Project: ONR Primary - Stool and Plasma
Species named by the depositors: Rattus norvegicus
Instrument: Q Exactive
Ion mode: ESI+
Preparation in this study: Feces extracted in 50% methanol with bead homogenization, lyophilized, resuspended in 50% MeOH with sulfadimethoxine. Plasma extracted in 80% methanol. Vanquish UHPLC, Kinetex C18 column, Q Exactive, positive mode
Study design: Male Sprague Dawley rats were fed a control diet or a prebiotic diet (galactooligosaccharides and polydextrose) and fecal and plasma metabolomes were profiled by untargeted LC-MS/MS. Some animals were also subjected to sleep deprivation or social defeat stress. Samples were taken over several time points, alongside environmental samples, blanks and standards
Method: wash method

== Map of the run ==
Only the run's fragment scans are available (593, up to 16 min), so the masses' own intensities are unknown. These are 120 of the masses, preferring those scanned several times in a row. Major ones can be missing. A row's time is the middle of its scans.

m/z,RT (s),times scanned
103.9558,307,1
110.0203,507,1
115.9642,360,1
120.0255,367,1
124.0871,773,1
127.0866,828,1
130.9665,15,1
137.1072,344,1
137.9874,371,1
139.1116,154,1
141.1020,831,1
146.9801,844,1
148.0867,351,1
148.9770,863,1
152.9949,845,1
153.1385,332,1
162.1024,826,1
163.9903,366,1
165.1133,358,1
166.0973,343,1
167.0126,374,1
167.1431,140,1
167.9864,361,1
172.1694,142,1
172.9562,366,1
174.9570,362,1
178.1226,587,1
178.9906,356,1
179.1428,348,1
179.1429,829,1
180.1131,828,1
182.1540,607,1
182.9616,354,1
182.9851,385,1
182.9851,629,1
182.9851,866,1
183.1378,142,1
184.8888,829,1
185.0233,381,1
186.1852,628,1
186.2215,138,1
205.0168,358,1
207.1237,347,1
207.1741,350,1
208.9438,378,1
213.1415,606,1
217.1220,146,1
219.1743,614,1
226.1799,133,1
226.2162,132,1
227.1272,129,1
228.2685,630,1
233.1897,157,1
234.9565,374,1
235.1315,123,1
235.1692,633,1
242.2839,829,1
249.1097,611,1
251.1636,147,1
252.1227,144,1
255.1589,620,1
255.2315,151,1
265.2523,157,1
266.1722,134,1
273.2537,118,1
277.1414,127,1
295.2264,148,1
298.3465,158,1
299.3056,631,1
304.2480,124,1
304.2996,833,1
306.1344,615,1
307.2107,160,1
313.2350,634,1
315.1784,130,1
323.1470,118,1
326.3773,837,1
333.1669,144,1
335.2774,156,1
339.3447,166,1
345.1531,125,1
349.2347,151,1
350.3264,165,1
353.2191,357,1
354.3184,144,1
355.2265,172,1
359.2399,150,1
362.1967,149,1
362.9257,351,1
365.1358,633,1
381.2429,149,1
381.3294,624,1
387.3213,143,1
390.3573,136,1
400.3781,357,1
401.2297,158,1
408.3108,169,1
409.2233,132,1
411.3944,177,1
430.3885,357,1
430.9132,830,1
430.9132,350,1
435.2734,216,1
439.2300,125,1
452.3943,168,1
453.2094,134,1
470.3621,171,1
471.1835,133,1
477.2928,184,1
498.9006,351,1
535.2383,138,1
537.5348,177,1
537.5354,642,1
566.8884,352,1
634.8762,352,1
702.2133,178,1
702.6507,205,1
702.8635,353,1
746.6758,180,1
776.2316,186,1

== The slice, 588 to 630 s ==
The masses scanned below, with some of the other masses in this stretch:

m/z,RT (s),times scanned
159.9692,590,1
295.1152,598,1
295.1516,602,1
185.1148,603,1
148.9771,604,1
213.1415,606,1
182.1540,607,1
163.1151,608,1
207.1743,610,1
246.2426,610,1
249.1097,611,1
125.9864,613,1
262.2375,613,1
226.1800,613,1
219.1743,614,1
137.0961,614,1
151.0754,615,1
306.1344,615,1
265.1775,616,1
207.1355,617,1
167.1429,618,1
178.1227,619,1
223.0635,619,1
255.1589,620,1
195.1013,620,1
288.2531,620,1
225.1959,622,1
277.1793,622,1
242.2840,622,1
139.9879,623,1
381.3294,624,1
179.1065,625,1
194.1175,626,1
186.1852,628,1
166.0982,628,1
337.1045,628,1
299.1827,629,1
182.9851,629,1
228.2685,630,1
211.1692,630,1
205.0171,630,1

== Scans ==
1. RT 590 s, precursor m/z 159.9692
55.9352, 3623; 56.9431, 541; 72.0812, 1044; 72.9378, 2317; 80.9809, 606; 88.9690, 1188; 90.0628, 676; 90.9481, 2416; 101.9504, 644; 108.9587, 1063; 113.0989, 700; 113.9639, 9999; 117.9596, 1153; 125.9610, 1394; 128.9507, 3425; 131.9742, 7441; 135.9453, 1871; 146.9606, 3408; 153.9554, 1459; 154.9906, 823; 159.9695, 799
Reads as inorganic or metal-containing ion.

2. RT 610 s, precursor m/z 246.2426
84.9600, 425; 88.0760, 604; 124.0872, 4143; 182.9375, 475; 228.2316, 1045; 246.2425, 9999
The ion is C14H32NO2+.

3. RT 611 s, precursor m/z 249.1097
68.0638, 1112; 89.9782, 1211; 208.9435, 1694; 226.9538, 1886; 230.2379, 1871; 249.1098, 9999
Reads as inorganic or metal-containing ion. A better scan would help confirm this.

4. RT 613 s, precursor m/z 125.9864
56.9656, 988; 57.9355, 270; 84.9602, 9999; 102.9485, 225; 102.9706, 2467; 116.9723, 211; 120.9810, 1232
Probably not a sample metabolite as such: calcium adduct ion, CaC3H4NO2+.

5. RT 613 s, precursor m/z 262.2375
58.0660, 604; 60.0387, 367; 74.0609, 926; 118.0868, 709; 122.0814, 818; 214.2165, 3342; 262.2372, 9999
Tentatively N,N-bis(2-hydroxyethyl)decan-1-amine oxide, CCCCCCCCCC[N+]([O-])(CCO)CCO or a related isomer (C14H31NO3, [M+H]+).
Assigned peaks: 58.0660: C3H8N+ | 74.0609: C3H8NO+ | 118.0868: C5H12NO2+ | 122.0814: C4H12NO3+ | 214.2165: C13H28NO+ (loss of CH4O2) | 262.2372: C14H32NO3+ precursor
Candidates for C14H31NO3 [M+H]+, with the chance of each: 0.40 N,N-bis(2-hydroxyethyl)decan-1-amine oxide, CCCCCCCCCC[N+]([O-])(CCO)CCO | 0.60 none of these

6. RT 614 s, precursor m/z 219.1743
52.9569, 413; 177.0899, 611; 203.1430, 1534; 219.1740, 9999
Ion formula probably C15H23O+.
Assigned peaks: 203.1430: C14H19O+ (loss of CH4) | 219.1740: C15H23O+ precursor

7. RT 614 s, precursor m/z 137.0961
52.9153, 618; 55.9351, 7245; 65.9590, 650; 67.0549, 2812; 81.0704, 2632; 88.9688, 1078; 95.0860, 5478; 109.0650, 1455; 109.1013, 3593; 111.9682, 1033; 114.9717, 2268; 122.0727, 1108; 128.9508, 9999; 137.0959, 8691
The ion is C9H13O+.

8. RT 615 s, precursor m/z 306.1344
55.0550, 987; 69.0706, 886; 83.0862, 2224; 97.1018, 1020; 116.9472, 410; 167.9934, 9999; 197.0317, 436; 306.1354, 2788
Ion formula probably C17H24NS2+.
Assigned peaks: 55.0550: C4H7+ | 69.0706: C5H9+ | 83.0862: C6H11+ | 97.1018: C7H13+ | 167.9934: C7H6NS2+ | 306.1354: C17H24NS2+ precursor

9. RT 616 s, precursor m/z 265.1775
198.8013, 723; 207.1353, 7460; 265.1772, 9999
Ion formula probably C14H26NaO3+. A better scan would help confirm this.
Assigned peaks: 207.1353: C11H20NaO2+ (loss of C3H6O) | 265.1772: C14H26NaO3+ precursor

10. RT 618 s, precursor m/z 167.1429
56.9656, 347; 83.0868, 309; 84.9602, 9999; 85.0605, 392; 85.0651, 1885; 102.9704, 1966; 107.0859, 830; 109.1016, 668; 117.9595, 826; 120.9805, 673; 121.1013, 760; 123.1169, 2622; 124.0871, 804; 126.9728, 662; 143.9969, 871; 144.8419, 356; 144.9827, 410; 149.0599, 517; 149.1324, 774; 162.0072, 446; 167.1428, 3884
Ion formula probably C11H19O+. A better scan would help confirm this. Much of the strong signal is not assigned to this ion.

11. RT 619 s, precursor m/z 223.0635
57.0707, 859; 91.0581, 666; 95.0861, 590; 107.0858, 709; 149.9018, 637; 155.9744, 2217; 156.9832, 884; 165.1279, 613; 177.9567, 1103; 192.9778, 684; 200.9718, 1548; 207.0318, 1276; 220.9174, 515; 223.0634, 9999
Reads as inorganic or metal-containing ion. A better scan would help confirm this.

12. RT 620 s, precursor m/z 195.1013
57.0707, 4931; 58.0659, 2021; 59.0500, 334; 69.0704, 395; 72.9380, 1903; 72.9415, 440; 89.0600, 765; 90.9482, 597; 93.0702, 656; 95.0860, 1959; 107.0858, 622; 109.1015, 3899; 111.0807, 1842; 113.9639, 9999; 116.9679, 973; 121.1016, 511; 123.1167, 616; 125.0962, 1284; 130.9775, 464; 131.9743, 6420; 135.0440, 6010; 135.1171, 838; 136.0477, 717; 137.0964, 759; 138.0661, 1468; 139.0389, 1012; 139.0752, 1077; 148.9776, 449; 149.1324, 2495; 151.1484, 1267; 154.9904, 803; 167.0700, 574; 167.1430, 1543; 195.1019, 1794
Ion C11H15O3+, likely [M+H]+ of C11H14O3; structure open.

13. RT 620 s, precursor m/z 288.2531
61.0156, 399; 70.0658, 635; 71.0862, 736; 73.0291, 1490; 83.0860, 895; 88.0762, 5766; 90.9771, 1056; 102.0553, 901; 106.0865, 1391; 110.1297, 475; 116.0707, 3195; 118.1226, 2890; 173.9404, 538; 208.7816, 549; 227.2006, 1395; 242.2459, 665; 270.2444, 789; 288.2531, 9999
Ion C16H34NO3+, likely [M+H]+ of C16H33NO3; structure open.
Assigned peaks: 70.0658: C4H8N+ | 71.0862: C5H11+ | 73.0291: C3H5O2+ | 83.0860: C6H11+ | 88.0762: C4H10NO+ | 102.0553: C4H8NO2+ | 106.0865: C4H12NO2+ | 116.0707: C5H10NO2+ | 118.1226: C6H16NO+ | 227.2006: C14H27O2+ (loss of C2H7NO) | 270.2444: C16H32NO2+ (loss of H2O) | 288.2531: C16H34NO3+ precursor

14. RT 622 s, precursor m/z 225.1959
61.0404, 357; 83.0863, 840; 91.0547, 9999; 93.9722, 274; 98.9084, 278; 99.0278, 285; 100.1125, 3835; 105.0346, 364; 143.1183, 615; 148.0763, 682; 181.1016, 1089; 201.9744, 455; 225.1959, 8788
Ion C13H25N2O+, likely [M+H]+ of C13H24N2O; structure open.
Assigned peaks: 83.0863: C6H11+ | 91.0547: C7H7+ | 100.1125: C6H14N+ | 143.1183: C7H15N2O+ (loss of C6H10) | 225.1959: C13H25N2O+ precursor
Candidates for C13H24N2O [M+H]+, with the chance of each: 0.33 Dicyclohexylurea, O=C(NC1CCCCC1)NC1CCCCC1 | 0.67 none of these

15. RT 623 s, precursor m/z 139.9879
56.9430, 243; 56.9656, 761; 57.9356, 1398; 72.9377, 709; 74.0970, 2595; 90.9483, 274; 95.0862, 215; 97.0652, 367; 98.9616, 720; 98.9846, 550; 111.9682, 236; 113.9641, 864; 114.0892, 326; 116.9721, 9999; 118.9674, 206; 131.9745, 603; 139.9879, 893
Reads as inorganic or metal-containing ion.

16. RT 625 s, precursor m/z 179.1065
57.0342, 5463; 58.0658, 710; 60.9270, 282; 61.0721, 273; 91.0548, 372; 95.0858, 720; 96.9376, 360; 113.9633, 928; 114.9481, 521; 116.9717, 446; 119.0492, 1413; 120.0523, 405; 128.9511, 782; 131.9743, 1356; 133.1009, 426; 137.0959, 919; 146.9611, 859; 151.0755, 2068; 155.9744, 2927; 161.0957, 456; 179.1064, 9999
Ion C11H15O2+, likely [M+H]+ of C11H14O2; structure open.
Assigned peaks: 57.0342: C3H5O+ | 91.0548: C7H7+ (loss of C4H8O2) | 95.0858: C7H11+ (loss of C4H4O2) | 119.0492: C8H7O+ (loss of C3H8O) | 133.1009: C10H13+ (loss of CH2O2) | 137.0959: C9H13O+ (loss of C2H2O) | 151.0755: C9H11O2+ (loss of C2H4) | 161.0957: C11H13O+ (loss of H2O) | 179.1064: C11H15O2+ precursor

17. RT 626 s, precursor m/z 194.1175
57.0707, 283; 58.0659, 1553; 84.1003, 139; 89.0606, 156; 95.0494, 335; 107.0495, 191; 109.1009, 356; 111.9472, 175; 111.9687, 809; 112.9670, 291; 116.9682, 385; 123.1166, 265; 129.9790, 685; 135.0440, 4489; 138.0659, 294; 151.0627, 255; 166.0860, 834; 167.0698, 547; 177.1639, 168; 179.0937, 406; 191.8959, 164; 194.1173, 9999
Tentatively (4-carboxyphenyl)methyl-trimethylazanium, C[N+](C)(C)Cc1ccc(C(=O)O)cc1 or a related isomer (C11H16NO2, [M]+).
Assigned peaks: 57.0707: C4H9+ | 58.0659: C3H8N+ | 95.0494: C6H7O+ (loss of C5H9NO) | 107.0495: C7H7O+ (loss of C4H9NO) | 109.1009: C8H13+ (loss of C3H3NO2) | 123.1166: C9H15+ (loss of C2HNO2) | 135.0440: C8H7O2+ (loss of C3H9N) | 166.0860: C9H12NO2+ (loss of C2H4) | 194.1173: C11H16NO2+ precursor
Candidates for C11H16NO2 [M]+, with the chance of each: 0.33 (4-carboxyphenyl)methyl-trimethylazanium, C[N+](C)(C)Cc1ccc(C(=O)O)cc1 | 0.06 (3-carboxyphenyl)methyl-trimethylazanium, C[N+](C)(C)Cc1cccc(C(=O)O)c1 | 0.61 none of these

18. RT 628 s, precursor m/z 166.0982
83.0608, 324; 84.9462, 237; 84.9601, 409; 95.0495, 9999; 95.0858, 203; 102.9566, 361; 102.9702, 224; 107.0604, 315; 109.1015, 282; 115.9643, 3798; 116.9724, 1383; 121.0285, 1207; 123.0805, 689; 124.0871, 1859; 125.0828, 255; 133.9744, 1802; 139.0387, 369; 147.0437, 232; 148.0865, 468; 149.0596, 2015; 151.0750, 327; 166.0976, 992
Ion C8H12N3O+, likely [M+H]+ of C8H11N3O; structure open.
Assigned peaks: 95.0495: C6H7O+ (loss of C2H5N3) | 124.0871: C6H10N3+ (loss of C2H2O) | 148.0865: C8H10N3+ (loss of H2O) | 166.0976: C8H12N3O+ precursor

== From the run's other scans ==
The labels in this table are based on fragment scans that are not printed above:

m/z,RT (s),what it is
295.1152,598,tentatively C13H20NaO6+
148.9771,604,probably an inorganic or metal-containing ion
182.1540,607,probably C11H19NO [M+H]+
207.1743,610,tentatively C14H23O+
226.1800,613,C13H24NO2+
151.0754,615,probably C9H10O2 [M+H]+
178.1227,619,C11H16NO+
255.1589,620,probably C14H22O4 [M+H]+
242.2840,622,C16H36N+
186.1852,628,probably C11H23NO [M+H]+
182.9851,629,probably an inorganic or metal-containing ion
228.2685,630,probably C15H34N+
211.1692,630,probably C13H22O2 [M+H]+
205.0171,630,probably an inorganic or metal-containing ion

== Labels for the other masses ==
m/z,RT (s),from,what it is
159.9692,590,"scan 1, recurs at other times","probably an inorganic or metal-containing ion (perhaps background, or a peak's tail)"
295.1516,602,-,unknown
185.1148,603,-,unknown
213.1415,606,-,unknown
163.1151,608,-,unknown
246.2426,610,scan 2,probably C14H32NO2+
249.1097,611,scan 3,probably an inorganic or metal-containing ion
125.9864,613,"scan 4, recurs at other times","probably a calcium adduct ion (perhaps background, or a peak's tail)"
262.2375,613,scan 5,"tentatively N,N-bis(2-hydroxyethyl)decan-1-amine oxide or an isomer, C14H31NO3 [M+H]+, usually a lab contaminant"
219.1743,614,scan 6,tentatively C15H23O+
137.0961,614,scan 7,probably C9H13O+
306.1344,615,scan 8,tentatively C17H24NS2+
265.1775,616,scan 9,tentatively C14H26NaO3+
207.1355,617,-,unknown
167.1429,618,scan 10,tentatively C11H19O+ (the spectrum may be mixed)
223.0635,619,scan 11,probably an inorganic or metal-containing ion
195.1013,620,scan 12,probably C11H14O3 [M+H]+
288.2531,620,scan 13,probably C16H33NO3 [M+H]+
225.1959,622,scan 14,probably C13H24N2O [M+H]+
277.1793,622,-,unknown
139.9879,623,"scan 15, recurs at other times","probably an inorganic or metal-containing ion (perhaps background, or a peak's tail)"
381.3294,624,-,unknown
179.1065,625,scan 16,probably C11H14O2 [M+H]+
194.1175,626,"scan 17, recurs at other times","tentatively (4-carboxyphenyl)methyl-trimethylazanium or an isomer, C11H16NO2 [M]+, usually a lab contaminant (perhaps background, or a peak's tail)"
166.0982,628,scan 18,probably C8H11N3O [M+H]+
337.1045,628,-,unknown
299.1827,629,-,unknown